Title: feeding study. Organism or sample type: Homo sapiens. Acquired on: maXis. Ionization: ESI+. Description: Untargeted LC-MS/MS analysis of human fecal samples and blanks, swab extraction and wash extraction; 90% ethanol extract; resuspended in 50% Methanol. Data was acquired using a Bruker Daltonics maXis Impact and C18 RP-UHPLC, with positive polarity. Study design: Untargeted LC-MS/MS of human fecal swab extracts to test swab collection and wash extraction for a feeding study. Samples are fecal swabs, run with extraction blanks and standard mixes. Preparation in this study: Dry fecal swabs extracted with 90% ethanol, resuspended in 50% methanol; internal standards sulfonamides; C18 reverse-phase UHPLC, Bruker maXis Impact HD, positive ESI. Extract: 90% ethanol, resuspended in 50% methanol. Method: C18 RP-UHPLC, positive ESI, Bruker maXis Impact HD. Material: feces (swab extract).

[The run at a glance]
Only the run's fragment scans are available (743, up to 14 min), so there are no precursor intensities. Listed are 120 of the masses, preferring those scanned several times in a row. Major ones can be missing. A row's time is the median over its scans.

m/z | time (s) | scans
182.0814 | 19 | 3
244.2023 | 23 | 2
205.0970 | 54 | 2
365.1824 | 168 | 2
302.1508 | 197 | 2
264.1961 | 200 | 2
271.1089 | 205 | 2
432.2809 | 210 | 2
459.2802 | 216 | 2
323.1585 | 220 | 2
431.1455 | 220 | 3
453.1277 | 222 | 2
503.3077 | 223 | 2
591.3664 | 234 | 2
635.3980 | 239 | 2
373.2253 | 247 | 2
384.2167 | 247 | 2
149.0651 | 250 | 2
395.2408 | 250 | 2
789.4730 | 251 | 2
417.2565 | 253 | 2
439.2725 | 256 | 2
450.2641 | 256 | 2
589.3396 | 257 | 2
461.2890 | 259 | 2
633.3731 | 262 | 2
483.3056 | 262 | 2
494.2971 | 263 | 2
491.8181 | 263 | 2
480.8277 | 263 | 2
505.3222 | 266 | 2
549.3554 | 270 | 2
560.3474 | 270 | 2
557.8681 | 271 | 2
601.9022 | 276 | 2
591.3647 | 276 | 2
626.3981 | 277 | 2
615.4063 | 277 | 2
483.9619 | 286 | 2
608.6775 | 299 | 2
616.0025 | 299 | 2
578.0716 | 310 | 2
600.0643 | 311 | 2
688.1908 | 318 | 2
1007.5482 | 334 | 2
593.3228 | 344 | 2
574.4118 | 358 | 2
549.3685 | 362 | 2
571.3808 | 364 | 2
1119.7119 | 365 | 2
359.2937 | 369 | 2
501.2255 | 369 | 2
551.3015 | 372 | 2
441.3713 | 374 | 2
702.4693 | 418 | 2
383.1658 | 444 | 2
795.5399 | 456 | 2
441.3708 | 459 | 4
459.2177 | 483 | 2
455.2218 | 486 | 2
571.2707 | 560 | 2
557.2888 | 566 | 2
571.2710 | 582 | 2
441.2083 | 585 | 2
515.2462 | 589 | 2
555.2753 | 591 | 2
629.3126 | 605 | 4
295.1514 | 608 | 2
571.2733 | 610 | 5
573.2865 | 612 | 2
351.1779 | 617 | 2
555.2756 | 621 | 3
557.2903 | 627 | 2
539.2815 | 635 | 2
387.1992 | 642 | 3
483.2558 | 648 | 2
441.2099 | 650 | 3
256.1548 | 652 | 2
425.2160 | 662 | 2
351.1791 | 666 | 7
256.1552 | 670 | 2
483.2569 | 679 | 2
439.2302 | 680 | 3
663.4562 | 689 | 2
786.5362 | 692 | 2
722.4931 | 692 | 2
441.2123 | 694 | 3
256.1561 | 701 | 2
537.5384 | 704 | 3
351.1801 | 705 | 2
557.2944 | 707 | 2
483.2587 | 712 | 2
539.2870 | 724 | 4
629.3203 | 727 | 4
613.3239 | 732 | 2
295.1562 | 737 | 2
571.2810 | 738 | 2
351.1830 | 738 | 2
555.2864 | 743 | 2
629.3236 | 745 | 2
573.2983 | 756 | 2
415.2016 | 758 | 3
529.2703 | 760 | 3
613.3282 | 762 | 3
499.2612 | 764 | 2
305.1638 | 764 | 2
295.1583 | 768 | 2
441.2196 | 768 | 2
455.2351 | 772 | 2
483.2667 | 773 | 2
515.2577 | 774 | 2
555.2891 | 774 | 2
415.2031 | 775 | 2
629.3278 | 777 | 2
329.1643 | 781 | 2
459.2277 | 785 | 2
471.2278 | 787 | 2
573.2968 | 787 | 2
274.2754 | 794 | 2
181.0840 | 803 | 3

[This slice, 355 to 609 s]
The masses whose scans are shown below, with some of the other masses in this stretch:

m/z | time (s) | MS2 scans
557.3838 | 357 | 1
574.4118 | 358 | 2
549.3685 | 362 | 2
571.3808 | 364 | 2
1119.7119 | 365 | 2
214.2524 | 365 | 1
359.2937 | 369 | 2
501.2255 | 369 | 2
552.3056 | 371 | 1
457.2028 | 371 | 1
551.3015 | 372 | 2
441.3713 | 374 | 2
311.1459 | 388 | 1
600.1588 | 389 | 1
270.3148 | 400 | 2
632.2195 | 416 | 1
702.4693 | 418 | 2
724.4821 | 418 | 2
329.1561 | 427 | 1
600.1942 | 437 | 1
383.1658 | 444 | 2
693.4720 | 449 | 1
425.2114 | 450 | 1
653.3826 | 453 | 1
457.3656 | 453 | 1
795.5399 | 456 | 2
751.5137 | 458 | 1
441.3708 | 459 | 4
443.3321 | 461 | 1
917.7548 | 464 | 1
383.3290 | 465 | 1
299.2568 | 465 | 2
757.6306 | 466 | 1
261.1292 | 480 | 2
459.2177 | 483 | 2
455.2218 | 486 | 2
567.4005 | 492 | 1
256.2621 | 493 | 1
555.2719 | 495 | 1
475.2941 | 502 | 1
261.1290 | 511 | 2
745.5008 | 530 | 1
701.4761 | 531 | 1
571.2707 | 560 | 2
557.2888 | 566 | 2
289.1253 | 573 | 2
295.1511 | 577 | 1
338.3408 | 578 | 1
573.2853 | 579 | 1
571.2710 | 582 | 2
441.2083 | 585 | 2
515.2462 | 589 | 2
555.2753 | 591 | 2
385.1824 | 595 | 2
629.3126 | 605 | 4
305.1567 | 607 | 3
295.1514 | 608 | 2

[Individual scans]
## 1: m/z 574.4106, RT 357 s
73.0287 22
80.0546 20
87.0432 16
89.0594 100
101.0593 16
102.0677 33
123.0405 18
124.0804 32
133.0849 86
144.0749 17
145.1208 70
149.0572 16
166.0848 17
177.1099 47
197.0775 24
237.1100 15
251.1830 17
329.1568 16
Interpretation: Low-mass fragments fit 89.0594 C4H9O2+, 87.0432 C4H7O2+, 73.0287 C3H5O2+. No formula scored well. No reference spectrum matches.

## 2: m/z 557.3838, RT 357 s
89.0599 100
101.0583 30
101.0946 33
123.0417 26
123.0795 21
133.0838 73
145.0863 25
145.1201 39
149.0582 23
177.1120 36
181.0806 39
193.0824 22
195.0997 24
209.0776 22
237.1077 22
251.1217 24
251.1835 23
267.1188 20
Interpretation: Low-mass fragments fit 89.0599 C4H9O2+. No formula scored well. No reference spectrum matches.

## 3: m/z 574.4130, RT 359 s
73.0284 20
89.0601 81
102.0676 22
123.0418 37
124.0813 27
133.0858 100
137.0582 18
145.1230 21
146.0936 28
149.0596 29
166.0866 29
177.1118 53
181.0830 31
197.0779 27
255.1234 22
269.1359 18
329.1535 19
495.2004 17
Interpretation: Best ion formula, uncertain: C27H60NO11+. The call may need more than this one scan. Estimated probability 0.56.
Peaks:
- 73.0284: C3H5O2+
- 89.0601: C4H9O2+
- 133.0858: C6H13O3+
- 137.0582: C8H9O2+
- 145.1230: C8H17O2+
- 149.0596: C9H9O2+
- 166.0866: C9H12NO2+
- 177.1118: C8H17O4+
- 255.1234: C13H19O5+
- 269.1359: C14H21O5+

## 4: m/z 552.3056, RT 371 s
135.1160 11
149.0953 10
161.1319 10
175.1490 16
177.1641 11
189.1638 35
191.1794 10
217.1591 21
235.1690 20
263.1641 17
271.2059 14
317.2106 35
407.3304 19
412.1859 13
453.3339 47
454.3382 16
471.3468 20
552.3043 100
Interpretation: Ion C30H47O7S+, likely [M+H]+ of C30H46O7S; structure open. Estimated probability 0.91. Likely class: Prenol lipids. The selected precursor is its M+1 isotope peak.

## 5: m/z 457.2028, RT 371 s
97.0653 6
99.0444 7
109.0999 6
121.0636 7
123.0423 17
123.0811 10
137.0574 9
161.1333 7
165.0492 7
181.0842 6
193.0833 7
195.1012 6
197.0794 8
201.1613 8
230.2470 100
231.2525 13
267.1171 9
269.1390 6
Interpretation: Low-mass fragments fit 161.1333 C12H17+. No formula scored well. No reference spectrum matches.

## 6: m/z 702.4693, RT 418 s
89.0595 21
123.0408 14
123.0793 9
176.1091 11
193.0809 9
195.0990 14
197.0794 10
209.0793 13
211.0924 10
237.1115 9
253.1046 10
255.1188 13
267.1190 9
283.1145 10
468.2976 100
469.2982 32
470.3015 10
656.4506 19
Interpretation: Low-mass fragments fit 89.0595 C4H9O2+. No formula scored well. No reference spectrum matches.

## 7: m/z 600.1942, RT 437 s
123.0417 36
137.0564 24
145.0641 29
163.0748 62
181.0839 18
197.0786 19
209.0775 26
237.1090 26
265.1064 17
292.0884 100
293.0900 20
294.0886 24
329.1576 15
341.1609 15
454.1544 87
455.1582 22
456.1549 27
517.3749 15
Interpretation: No formula scored well. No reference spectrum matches.

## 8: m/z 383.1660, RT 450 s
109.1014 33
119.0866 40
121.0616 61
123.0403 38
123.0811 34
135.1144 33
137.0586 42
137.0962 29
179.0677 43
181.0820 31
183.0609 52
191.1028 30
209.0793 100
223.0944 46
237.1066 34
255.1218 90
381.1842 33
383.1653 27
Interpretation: Best ion formula, uncertain: C19H27O8+. This scan alone may not settle the call. Estimated probability 0.63.
Peaks:
- 109.1014: C8H13+
- 119.0866: C9H11+
- 123.0811: C8H11O+
- 137.0586: C8H9O2+
- 137.0962: C9H13O+
- 209.0793: C11H13O4+
- 223.0944: C12H15O4+
- 255.1218: C13H19O5+

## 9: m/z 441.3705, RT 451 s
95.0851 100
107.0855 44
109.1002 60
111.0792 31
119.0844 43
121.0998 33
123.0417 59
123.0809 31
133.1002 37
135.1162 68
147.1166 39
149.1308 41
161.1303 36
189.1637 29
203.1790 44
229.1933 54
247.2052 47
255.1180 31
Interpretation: Composition C30H49O2+; not identified further. Estimated probability 0.99.
Peaks:
- 95.0851: C7H11+
- 107.0855: C8H11+
- 109.1002: C8H13+
- 111.0792: C7H11O+
- 119.0844: C9H11+
- 121.0998: C9H13+
- 123.0809: C8H11O+
- 133.1002: C10H13+
- 135.1162: C10H15+
- 147.1166: C11H15+
- 189.1637: C14H21+
- 203.1790: C15H23+
- 229.1933: C17H25+
- 247.2052: C17H27O+

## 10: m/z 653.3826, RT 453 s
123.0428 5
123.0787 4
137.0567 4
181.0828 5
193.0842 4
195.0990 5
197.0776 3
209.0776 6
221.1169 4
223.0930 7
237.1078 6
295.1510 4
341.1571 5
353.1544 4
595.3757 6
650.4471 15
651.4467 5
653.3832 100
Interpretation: Best ion formula, uncertain: C33H58NaO11+. Another ion of the same compound would help confirm this. Estimated probability 0.55.
Peaks:
- 123.0787: C6H12NaO+
- 137.0567: C6H10NaO2+
- 181.0828: C8H14NaO3+
- 195.0990: C9H16NaO3+
- 197.0776: C8H14NaO4+
- 209.0776: C9H14NaO4+
- 223.0930: C10H16NaO4+
- 237.1078: C11H18NaO4+
- 595.3757: C31H56NaO9+ loss of C2H2O2
- 653.3832: C33H58NaO11+ precursor

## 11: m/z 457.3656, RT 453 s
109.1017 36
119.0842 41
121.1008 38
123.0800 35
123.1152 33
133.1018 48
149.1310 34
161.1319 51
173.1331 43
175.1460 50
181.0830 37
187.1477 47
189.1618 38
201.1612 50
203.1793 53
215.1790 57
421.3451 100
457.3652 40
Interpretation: Ion C30H49O3+, likely [M+H]+ of C30H48O3; structure open. Estimated probability 0.75.
Peaks:
- 109.1017: C8H13+
- 119.0842: C9H11+
- 121.1008: C9H13+
- 123.0800: C8H11O+
- 123.1152: C9H15+
- 133.1018: C10H13+
- 149.1310: C11H17+
- 161.1319: C12H17+
- 173.1331: C13H17+
- 187.1477: C14H19+
- 203.1793: C15H23+
- 215.1790: C16H23+
- 421.3451: C30H45O+ loss of 2 H2O
- 457.3652: C30H49O3+ precursor

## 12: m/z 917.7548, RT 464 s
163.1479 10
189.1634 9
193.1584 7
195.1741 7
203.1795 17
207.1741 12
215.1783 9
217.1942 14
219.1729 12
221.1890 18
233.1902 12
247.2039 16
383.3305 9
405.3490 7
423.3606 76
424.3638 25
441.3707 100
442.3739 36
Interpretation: Composition C60H101O6+; not identified further. Estimated probability 0.97. Likely class: Prenol lipids.
Peaks:
- 163.1479: C12H19+
- 189.1634: C14H21+
- 193.1584: C13H21O+
- 195.1741: C13H23O+
- 203.1795: C15H23+
- 207.1741: C14H23O+
- 215.1783: C16H23+
- 217.1942: C16H25+
- 219.1729: C15H23O+
- 221.1890: C15H25O+
- 233.1902: C16H25O+
- 247.2039: C17H27O+
- 383.3305: C27H43O+
- 405.3490: C30H45+
- 423.3606: C30H47O+
- 441.3707: C30H49O2+

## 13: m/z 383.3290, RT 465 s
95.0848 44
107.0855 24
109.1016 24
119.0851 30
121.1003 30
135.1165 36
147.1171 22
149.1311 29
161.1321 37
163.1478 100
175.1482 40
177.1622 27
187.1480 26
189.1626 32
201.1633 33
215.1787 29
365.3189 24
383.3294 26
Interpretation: Composition C27H43O+; not identified further. Estimated probability 1.00. Likely class: Steroids and steroid derivatives.
Peaks:
- 95.0848: C7H11+
- 107.0855: C8H11+
- 109.1016: C8H13+
- 119.0851: C9H11+
- 121.1003: C9H13+
- 135.1165: C10H15+
- 147.1171: C11H15+
- 149.1311: C11H17+
- 161.1321: C12H17+
- 163.1478: C12H19+
- 175.1482: C13H19+
- 177.1622: C13H21+
- 187.1480: C14H19+
- 189.1626: C14H21+
- 201.1633: C15H21+
- 215.1787: C16H23+
- 365.3189: C27H41+ loss of H2O
- 383.3294: C27H43O+ precursor

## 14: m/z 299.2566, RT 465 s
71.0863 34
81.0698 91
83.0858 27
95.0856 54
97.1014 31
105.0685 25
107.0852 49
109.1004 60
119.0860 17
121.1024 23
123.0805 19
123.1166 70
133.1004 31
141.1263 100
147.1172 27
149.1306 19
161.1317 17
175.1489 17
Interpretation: Composition C18H35O3+; not identified further. Estimated probability 1.00. Likely class: Fatty Acyls.
Peaks:
- 71.0863: C5H11+
- 81.0698: C6H9+
- 83.0858: C6H11+
- 95.0856: C7H11+
- 97.1014: C7H13+
- 105.0685: C8H9+
- 107.0852: C8H11+
- 109.1004: C8H13+
- 119.0860: C9H11+
- 121.1024: C9H13+
- 123.0805: C8H11O+
- 123.1166: C9H15+
- 133.1004: C10H13+
- 141.1263: C9H17O+
- 147.1172: C11H15+
- 161.1317: C12H17+

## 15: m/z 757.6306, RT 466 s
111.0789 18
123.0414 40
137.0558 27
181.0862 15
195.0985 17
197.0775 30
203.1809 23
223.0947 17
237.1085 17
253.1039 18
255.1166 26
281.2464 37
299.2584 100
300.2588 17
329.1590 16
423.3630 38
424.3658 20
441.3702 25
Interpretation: Best ion formula, uncertain: C48H85O6+. This scan alone may not settle the call. Estimated probability 0.85.
Peaks:
- 111.0789: C7H11O+
- 181.0862: C10H13O3+
- 203.1809: C15H23+
- 223.0947: C12H15O4+
- 255.1166: C20H15+
- 281.2464: C18H33O2+
- 299.2584: C18H35O3+
- 423.3630: C30H47O+
- 441.3702: C30H49O2+

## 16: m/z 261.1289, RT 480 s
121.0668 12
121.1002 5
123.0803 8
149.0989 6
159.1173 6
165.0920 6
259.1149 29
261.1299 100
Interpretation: Composition C19H17O+; not identified further. This scan alone may not settle the call.

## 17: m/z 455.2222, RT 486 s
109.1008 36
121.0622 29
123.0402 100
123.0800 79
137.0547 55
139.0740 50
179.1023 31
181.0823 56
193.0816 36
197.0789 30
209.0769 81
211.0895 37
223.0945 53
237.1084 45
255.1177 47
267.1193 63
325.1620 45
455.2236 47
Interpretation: Ion C21H36NaO9+, likely [M+Na]+ of C21H36O9; structure open. This scan alone may not settle the call. Estimated probability 0.83.
Peaks:
- 109.1008: C8H13+
- 121.0622: C6H10NaO+
- 123.0402: C5H8NaO2+
- 123.0800: C8H11O+
- 181.0823: C8H14NaO3+
- 193.0816: C9H14NaO3+
- 209.0769: C9H14NaO4+
- 237.1084: C11H18NaO4+
- 267.1193: C12H20NaO5+
- 455.2236: C21H36NaO9+ precursor

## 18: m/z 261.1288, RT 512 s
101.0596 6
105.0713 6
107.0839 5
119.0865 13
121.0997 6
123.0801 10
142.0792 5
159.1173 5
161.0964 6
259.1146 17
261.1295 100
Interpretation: Best ion formula, uncertain: C19H17O+. This scan alone may not settle the call. Estimated probability 0.82.
Peaks:
- 105.0713: C8H9+
- 107.0839: C8H11+
- 119.0865: C9H11+
- 123.0801: C8H11O+
- 161.0964: C11H13O+
- 261.1295: C19H17O+ precursor

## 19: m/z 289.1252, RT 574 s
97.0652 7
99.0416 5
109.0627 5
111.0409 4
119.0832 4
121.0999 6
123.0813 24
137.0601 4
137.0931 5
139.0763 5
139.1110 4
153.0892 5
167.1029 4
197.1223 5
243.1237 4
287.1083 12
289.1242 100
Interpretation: Neutral losses: C6H12O6 to 109.0627. Ranked ion formulas (unconfirmed): C11H22NaO7+ 0.49. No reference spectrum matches.

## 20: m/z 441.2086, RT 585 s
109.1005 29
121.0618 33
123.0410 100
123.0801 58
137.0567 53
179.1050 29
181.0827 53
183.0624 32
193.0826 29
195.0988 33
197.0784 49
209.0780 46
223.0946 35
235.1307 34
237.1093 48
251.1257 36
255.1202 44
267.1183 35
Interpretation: No formula scored well. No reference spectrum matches.

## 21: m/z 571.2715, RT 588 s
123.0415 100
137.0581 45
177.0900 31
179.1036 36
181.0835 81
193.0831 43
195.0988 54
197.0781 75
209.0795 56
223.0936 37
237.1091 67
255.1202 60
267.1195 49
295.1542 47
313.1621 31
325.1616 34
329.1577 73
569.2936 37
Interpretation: Ranked ion formulas (unconfirmed): C26H44NaO12+ 0.09. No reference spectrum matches.

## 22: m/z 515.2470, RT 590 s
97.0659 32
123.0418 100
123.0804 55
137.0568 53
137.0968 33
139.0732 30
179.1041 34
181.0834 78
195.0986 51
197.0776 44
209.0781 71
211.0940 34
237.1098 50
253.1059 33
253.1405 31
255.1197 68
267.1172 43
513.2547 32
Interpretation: Best ion formula, uncertain: C21H35N6O9+. The call may need more than this one scan. Estimated probability 0.57.
Peaks:
- 97.0659: C6H9O+
- 123.0804: C8H11O+
- 137.0968: C9H13O+

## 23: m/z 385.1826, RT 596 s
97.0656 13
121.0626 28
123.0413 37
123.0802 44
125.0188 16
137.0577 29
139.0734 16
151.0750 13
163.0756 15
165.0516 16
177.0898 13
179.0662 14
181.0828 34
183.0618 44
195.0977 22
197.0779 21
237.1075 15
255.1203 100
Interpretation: Ranked ion formulas (unconfirmed): C17H30NaO8+ 0.09. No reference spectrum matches.

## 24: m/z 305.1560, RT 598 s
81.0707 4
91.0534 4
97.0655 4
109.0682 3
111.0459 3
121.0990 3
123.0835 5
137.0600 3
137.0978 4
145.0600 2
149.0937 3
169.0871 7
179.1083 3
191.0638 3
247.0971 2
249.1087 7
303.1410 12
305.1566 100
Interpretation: Low-mass fragments fit 137.0978 C9H13O+, 81.0707 C6H9+. No formula scored well. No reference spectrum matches.

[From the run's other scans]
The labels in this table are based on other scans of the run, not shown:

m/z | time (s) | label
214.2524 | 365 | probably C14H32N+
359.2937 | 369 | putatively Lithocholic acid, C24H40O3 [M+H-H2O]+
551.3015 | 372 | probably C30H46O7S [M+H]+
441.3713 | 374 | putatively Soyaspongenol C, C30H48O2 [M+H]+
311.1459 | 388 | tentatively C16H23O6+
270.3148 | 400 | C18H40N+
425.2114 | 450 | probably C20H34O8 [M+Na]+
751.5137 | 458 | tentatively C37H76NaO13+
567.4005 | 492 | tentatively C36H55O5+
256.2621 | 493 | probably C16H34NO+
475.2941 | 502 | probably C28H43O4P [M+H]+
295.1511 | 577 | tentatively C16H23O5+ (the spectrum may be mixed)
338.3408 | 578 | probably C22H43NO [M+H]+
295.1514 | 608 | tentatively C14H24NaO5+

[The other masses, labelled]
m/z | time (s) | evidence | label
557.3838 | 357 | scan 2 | unknown
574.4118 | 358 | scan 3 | tentatively C27H60NO11+
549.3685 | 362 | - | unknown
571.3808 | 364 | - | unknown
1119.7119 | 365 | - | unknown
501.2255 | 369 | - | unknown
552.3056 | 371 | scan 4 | perhaps an isotope peak of C30H47O7S+
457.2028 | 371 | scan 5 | unknown
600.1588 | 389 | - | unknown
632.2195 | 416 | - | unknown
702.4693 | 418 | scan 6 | unknown
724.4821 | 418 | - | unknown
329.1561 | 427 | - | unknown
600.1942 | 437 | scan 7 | unknown
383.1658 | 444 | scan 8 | tentatively C19H27O8+
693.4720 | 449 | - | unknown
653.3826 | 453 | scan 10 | tentatively C33H58NaO11+
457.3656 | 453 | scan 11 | probably C30H48O3 [M+H]+
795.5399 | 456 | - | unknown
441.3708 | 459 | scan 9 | C30H49O2+
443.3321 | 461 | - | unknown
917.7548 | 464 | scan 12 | C60H101O6+
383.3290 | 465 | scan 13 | C27H43O+
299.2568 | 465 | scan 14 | C18H35O3+
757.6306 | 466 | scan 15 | tentatively C48H85O6+
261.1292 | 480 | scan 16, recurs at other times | probably C19H17O+ (perhaps background, or a peak's tail)
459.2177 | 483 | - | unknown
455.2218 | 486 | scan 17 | probably C21H36O9 [M+Na]+
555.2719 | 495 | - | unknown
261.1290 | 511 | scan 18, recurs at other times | tentatively C19H17O+ (perhaps background, or a peak's tail)
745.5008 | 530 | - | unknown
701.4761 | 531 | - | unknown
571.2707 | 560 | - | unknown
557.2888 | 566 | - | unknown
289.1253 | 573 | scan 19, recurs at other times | unknown (perhaps background, or a peak's tail)
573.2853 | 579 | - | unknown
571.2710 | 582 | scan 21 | unknown
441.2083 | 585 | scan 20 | unknown
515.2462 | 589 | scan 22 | tentatively C21H35N6O9+
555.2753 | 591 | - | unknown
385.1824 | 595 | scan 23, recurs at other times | unknown (perhaps background, or a peak's tail)
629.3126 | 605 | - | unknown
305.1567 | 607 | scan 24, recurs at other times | unknown (perhaps background, or a peak's tail)